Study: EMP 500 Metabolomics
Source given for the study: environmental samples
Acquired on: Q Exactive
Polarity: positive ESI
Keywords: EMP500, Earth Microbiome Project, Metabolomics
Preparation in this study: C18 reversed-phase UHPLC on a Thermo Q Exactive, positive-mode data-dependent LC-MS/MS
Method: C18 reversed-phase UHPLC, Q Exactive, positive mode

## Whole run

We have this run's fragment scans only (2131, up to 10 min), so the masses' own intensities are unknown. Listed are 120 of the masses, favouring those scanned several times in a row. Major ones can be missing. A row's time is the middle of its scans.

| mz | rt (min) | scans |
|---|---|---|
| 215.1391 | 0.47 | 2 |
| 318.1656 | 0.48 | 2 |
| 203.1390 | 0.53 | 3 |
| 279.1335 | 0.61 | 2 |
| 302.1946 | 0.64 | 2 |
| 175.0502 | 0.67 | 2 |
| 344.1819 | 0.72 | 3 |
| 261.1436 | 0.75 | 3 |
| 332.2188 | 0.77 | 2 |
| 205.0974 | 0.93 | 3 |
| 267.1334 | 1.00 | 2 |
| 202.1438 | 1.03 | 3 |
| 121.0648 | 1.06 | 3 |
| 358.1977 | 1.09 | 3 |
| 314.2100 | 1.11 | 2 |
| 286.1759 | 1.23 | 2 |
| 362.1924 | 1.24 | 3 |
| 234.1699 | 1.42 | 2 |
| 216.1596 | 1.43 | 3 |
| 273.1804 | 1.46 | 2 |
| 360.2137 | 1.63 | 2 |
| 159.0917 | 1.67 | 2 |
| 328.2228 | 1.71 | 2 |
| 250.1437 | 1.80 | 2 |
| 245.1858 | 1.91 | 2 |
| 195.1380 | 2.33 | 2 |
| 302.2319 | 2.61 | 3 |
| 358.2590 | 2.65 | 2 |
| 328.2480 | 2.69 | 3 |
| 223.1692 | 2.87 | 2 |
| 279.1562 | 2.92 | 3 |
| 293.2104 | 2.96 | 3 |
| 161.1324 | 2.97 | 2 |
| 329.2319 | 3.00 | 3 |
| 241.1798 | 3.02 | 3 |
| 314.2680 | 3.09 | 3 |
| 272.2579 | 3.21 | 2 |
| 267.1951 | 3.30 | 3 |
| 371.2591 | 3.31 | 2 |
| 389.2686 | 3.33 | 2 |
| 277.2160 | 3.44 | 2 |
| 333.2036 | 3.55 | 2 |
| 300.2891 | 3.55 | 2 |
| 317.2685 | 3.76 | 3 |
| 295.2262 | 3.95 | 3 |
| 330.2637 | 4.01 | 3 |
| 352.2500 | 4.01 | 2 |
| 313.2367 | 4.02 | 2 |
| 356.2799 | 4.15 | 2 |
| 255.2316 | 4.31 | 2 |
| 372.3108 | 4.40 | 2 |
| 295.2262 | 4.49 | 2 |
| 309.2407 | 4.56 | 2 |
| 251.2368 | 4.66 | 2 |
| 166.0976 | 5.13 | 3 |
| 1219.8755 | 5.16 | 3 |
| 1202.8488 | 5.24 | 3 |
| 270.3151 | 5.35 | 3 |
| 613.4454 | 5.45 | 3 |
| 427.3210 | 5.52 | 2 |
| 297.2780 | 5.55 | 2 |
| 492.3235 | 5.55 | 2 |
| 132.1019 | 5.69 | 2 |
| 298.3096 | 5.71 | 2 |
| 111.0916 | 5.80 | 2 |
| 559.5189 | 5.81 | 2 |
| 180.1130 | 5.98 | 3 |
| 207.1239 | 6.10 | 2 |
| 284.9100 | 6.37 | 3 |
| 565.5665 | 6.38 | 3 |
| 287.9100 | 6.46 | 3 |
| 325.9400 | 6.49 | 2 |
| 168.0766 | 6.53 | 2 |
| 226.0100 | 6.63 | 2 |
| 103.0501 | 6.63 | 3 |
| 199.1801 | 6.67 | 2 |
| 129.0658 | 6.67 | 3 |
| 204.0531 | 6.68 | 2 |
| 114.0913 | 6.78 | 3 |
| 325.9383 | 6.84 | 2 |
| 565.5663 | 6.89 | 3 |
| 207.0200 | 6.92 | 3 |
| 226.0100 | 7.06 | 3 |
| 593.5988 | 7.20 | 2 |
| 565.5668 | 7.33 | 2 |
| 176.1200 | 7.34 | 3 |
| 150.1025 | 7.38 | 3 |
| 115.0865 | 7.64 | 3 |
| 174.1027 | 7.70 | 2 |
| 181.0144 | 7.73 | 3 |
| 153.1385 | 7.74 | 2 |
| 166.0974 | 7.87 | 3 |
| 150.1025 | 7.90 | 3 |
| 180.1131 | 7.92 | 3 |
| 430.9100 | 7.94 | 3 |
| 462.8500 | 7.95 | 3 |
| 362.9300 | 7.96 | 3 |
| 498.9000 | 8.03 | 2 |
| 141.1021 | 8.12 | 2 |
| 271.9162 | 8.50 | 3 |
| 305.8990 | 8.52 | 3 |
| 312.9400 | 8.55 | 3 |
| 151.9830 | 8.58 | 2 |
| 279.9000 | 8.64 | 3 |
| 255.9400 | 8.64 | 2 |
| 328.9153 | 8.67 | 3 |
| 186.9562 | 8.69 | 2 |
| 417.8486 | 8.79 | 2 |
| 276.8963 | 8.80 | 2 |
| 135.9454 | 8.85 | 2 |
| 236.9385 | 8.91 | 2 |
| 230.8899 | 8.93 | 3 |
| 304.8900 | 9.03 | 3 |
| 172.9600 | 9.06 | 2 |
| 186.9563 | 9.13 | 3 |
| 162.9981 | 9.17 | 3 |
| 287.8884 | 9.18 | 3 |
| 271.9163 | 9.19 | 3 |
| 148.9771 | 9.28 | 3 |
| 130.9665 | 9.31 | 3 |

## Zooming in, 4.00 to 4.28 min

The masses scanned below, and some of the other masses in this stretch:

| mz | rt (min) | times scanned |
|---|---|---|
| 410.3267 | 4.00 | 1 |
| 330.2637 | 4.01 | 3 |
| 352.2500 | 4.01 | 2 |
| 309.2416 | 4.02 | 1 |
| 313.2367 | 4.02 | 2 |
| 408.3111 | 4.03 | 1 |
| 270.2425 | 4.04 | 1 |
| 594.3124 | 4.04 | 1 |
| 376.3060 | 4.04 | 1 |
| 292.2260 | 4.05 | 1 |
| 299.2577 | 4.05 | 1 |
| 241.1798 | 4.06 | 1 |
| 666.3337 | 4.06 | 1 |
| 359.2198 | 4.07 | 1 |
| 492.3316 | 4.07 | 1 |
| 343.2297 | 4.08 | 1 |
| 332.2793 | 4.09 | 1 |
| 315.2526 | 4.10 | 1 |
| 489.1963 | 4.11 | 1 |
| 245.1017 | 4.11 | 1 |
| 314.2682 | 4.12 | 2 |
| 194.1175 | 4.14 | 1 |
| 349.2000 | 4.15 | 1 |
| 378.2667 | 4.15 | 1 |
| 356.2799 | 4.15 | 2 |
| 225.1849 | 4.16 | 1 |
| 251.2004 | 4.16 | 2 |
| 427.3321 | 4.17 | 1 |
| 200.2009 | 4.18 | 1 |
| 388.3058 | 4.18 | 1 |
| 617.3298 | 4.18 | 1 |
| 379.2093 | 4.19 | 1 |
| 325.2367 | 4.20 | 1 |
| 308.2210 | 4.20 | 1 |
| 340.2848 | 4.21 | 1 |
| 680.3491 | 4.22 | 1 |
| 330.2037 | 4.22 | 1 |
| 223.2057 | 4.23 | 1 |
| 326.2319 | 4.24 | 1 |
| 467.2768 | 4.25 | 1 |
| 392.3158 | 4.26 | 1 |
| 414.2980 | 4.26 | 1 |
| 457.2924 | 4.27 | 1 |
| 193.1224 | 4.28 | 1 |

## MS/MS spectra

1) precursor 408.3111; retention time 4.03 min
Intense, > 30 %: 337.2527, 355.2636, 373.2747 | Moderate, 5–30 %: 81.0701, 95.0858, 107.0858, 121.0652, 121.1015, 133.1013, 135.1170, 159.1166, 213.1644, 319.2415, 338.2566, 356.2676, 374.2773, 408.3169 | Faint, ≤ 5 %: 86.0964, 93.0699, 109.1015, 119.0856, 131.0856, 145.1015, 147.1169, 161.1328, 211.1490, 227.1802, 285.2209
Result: Losses from the precursor: H2O + NH3 to 373.2747. [M+NH4]+ of C24H38O4; a weak lead is 7alpha-hydroxy-3-oxo-5beta-cholan-24-oate, CC(CCC(=O)O)C1CCC2C3C(O)CC4CC(=O)CCC4(C)C3CCC12C or something close to it. Class: Steroids and steroid derivatives.

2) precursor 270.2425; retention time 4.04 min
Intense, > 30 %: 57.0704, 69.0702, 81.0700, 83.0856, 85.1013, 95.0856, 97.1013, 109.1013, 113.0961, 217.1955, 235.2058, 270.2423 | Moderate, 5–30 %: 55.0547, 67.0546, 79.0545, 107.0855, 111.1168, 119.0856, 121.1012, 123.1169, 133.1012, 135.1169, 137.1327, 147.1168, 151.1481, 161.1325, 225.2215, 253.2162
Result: The ion is C16H32NO2+.

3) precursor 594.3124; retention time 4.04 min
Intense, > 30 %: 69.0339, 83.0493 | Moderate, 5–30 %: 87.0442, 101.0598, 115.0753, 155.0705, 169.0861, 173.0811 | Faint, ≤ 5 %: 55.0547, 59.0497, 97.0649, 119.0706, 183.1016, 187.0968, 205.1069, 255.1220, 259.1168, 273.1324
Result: Ion C27H48NO13+, likely [M+NH4]+ of C27H44O13; structure open. Class: Carboxylic acids and derivatives.

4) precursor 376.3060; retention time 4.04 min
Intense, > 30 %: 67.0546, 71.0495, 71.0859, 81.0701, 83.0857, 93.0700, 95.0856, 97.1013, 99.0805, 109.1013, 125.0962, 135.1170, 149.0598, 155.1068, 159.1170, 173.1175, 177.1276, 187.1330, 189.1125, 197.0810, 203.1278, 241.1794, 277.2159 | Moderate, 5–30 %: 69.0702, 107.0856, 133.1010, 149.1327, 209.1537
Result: Ion C20H42NO5+, likely [M+NH4]+ of C20H38O5; structure open. Class: Fatty Acyls.

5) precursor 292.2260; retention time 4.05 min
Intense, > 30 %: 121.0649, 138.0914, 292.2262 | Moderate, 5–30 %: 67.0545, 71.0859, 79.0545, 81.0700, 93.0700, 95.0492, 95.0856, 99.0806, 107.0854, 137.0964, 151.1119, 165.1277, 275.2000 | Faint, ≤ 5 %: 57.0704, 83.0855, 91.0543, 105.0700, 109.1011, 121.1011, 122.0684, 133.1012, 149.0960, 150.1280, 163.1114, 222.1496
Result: The ion is C18H30NO2+. Class: Phenols.

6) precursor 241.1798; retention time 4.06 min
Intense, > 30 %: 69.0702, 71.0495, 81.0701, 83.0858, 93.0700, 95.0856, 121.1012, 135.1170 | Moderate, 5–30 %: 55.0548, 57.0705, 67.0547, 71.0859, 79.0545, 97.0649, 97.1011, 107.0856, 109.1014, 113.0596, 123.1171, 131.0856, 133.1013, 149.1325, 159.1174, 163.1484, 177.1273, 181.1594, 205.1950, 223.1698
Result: Level 3: related to FA 18:2;O, with -C4H8 (-56.0626 Da). (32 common, 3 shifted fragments) Ion C14H25O3+, neutral C14H24O3. Suggests C4H8 fewer (shorter chain). The formula is firmer than the structure.

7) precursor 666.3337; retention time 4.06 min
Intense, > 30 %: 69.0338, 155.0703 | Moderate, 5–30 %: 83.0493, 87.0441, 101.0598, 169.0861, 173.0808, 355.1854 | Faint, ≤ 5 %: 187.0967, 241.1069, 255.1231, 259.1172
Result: Ion C30H52NO15+, likely [M+NH4]+ of C30H48O15; structure open. Class: Carboxylic acids and derivatives.

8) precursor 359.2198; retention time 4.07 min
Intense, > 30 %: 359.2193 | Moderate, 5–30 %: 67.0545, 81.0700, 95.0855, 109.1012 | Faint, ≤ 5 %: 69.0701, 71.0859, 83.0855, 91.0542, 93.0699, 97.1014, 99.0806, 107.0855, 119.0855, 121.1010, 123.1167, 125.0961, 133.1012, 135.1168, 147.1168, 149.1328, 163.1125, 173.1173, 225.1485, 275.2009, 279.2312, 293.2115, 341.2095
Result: Ion C20H32NaO4+, likely [M+Na]+ of C20H32O4; structure open.

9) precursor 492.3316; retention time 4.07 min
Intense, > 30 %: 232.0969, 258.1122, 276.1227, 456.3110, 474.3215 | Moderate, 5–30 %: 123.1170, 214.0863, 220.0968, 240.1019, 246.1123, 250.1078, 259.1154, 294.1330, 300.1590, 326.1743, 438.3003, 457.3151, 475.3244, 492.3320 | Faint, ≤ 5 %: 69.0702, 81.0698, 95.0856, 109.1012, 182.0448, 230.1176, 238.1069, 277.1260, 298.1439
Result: Losses from the precursor: H2O to 474.3215, 2 H2O to 456.3110, 3 H2O to 438.3003. Tentatively Mortieridinone, CCC(C)CC(C)C=C(C)C1OC(c2c(O)c(C3(O)CCC(O)CC3O)cn(C)c2=O)CCC1C (C28H45NO6, [M+H]+). Class: Prenol lipids.
Ranked candidates for C28H45NO6 [M+H]+: 69% Mortieridinone, CCC(C)CC(C)C=C(C)C1OC(c2c(O)c(C3(O)CCC(O)CC3O)cn(C)c2=O)CCC1C; 31% other

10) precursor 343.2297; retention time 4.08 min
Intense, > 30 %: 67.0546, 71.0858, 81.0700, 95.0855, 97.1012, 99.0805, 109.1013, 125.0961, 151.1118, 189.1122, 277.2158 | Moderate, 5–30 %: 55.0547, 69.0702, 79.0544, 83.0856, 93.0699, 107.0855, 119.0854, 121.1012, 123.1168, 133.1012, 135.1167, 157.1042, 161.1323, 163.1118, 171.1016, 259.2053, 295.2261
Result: Losses from the precursor: CH4S to 295.2261. By mass alone: 97.1012 C7H13+, 95.0855 C7H11+, 81.0700 C6H9+, 71.0858 C5H11+, 67.0546 C5H7+.

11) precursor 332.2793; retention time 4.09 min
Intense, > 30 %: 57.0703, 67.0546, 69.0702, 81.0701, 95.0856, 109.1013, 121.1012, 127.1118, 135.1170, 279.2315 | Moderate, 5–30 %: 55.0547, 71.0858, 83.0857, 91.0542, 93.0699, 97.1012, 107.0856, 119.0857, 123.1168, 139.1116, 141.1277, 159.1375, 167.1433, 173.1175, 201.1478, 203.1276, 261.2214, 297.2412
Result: Ion C18H38NO4+, likely [M+NH4]+ of C18H34O4; structure open.

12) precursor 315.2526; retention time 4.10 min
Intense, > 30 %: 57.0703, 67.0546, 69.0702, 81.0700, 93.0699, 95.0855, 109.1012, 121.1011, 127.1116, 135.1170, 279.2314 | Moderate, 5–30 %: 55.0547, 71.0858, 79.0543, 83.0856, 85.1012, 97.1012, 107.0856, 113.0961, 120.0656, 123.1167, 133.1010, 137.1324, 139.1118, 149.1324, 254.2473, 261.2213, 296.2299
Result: Elutes with scan 11, and together they fit one molecule, C18H34O4, as [M+NH4]+ there and [M+H]+ here. So this ion is probably C18H35O4+.

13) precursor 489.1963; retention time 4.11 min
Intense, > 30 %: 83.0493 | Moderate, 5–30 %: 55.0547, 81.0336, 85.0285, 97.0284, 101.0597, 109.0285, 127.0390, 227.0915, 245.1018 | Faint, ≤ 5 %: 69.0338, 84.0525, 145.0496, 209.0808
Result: The ion is C22H33O12+.

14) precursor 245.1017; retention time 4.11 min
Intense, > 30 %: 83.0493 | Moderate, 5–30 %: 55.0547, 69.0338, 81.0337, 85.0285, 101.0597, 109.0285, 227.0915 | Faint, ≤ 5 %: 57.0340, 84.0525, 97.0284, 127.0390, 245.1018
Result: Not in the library, but it fragments like 2-methyl-3-[(2S,3R,4S,5S,6R)-3,4,5-trihydroxy-6-(hydroxymethyl)oxan-2-yl]oxypyran-4-one (Cc1occc(=O)c1OC1OC(CO)C(O)C(O)C1O) offset by -43.9898 = -CO2. (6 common, 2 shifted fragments) Formula C11H16O6, [M+H]+. Probably a carboxyl group missing; the site is not known. The scaffold is a hypothesis.

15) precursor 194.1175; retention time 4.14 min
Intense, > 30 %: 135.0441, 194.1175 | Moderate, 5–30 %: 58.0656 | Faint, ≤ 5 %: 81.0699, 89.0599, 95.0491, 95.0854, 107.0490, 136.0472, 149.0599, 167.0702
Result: Losses from the precursor: C3H9N to 135.0441. Ion C11H16NO2+, likely [M]+ of C11H16NO2; structure open.
Ranked candidates for C11H16NO2 [M]+: 57% (4-carboxyphenyl)methyl-trimethylazanium, C[N+](C)(C)Cc1ccc(C(=O)O)cc1; 6% (3-carboxyphenyl)methyl-trimethylazanium, C[N+](C)(C)Cc1cccc(C(=O)O)c1; 37% other

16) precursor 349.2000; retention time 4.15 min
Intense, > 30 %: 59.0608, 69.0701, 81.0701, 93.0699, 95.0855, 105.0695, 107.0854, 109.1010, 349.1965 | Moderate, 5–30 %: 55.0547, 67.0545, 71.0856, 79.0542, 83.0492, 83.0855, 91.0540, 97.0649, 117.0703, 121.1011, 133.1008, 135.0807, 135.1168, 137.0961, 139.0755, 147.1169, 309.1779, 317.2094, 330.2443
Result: Ion C20H29O5+, likely [M+H]+ of C20H28O5; structure open. A better scan would help confirm this.

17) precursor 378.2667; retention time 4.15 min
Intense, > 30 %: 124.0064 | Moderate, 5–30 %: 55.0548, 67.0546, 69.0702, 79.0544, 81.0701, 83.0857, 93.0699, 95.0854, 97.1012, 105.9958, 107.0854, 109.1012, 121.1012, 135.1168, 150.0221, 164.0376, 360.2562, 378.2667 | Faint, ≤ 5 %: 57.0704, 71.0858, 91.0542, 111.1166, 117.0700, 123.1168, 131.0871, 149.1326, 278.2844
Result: Losses from the precursor: H2O to 360.2562. Best ion formula, uncertain: C19H40NO4S+.

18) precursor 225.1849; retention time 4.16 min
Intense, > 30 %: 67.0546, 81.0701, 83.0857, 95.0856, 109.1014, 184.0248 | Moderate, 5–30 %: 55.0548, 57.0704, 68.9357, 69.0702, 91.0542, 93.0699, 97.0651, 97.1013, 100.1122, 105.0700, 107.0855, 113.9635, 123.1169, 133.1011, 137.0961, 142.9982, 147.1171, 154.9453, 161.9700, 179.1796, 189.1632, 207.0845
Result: The ion is C14H25O2+.

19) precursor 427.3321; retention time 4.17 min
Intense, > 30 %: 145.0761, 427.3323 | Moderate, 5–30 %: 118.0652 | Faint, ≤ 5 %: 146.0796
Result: The ion is C27H43N2O2+.

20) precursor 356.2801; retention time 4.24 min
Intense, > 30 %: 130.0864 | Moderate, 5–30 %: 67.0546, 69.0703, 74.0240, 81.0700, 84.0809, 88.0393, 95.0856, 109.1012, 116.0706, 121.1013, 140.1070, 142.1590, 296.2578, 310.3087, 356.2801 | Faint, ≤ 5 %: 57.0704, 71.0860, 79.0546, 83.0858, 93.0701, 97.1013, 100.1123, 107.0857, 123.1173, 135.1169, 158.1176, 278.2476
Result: Best ion formula, uncertain: C20H38NO4+.

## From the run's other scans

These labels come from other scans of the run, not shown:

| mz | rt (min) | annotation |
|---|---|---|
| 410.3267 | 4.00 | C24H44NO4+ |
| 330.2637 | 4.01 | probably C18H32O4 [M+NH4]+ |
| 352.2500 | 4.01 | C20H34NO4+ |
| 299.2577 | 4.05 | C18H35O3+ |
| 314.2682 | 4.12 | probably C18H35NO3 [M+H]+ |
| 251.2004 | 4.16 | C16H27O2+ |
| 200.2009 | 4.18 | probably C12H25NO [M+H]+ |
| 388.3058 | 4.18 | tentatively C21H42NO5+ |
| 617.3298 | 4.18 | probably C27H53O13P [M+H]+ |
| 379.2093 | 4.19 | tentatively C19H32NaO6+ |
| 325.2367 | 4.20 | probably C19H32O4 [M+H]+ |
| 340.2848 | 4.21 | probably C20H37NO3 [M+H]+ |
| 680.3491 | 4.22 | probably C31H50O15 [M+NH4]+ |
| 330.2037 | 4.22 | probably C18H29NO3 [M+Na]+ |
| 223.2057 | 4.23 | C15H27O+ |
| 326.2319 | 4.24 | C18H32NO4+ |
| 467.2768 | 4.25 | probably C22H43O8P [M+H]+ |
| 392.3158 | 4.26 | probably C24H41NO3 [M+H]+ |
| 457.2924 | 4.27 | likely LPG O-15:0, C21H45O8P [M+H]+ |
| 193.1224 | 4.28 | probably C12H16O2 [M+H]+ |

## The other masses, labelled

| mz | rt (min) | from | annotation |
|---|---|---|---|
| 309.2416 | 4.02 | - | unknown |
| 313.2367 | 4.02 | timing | probably [M+H]+ of the molecule that gives 330.2637 (C18H32O4) |
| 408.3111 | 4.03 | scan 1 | tentatively 7alpha-hydroxy-3-oxo-5beta-cholan-24-oate or an isomer, C24H38O4 [M+NH4]+ |
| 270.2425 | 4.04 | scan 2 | C16H32NO2+ |
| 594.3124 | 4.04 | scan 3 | probably C27H44O13 [M+NH4]+ |
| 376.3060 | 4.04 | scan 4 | probably C20H38O5 [M+NH4]+ |
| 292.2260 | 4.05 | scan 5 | C18H30NO2+ |
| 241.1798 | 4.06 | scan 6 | C14H25O3+ |
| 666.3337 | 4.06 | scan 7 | probably C30H48O15 [M+NH4]+ |
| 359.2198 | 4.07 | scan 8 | probably C20H32O4 [M+Na]+ |
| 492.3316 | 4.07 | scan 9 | tentatively Mortieridinone, C28H45NO6 [M+H]+ |
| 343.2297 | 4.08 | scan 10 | unknown |
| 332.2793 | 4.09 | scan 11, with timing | probably [M+NH4]+ of the molecule that gives 315.2526 (C18H34O4) |
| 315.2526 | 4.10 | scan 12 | probably C18H34O4 [M+H]+ |
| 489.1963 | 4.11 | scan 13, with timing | probably [2M+H]+ of the molecule that gives 245.1017 (C11H16O6) |
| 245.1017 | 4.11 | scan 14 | probably C11H16O6 [M+H]+ |
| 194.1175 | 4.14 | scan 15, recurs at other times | probably C11H16NO2 [M]+ (perhaps background, or a peak's tail) |
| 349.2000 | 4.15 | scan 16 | probably C20H28O5 [M+H]+ |
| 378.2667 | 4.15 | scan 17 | tentatively C19H40NO4S+ |
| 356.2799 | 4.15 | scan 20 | tentatively C20H38NO4+ |
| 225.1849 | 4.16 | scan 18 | C14H25O2+ |
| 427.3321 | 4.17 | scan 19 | C27H43N2O2+ |
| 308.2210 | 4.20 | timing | probably [M+H]+ of the molecule that gives 330.2037 (C18H29NO3) |
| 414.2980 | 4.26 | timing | probably [M+Na]+ of the molecule that gives 392.3158 (C24H41NO3) |

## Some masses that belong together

- At 4.01 min, 2 masses probably come from one molecule, C18H32O4: 330.2637 [M+NH4]+ and 313.2367 [M+H]+.
- At 4.10 min, 2 masses probably come from one molecule, C18H34O4: 315.2526 [M+H]+ and 332.2793 [M+NH4]+.
- At 4.11 min, 2 masses probably come from one molecule, C11H16O6: 245.1017 [M+H]+ and 489.1963 [2M+H]+.
- At 4.22 min, 2 masses probably come from one molecule, C18H29NO3: 330.2037 [M+Na]+ and 308.2210 [M+H]+.
- At 4.26 min, 2 masses probably come from one molecule, C24H41NO3: 392.3158 [M+H]+ and 414.2980 [M+Na]+.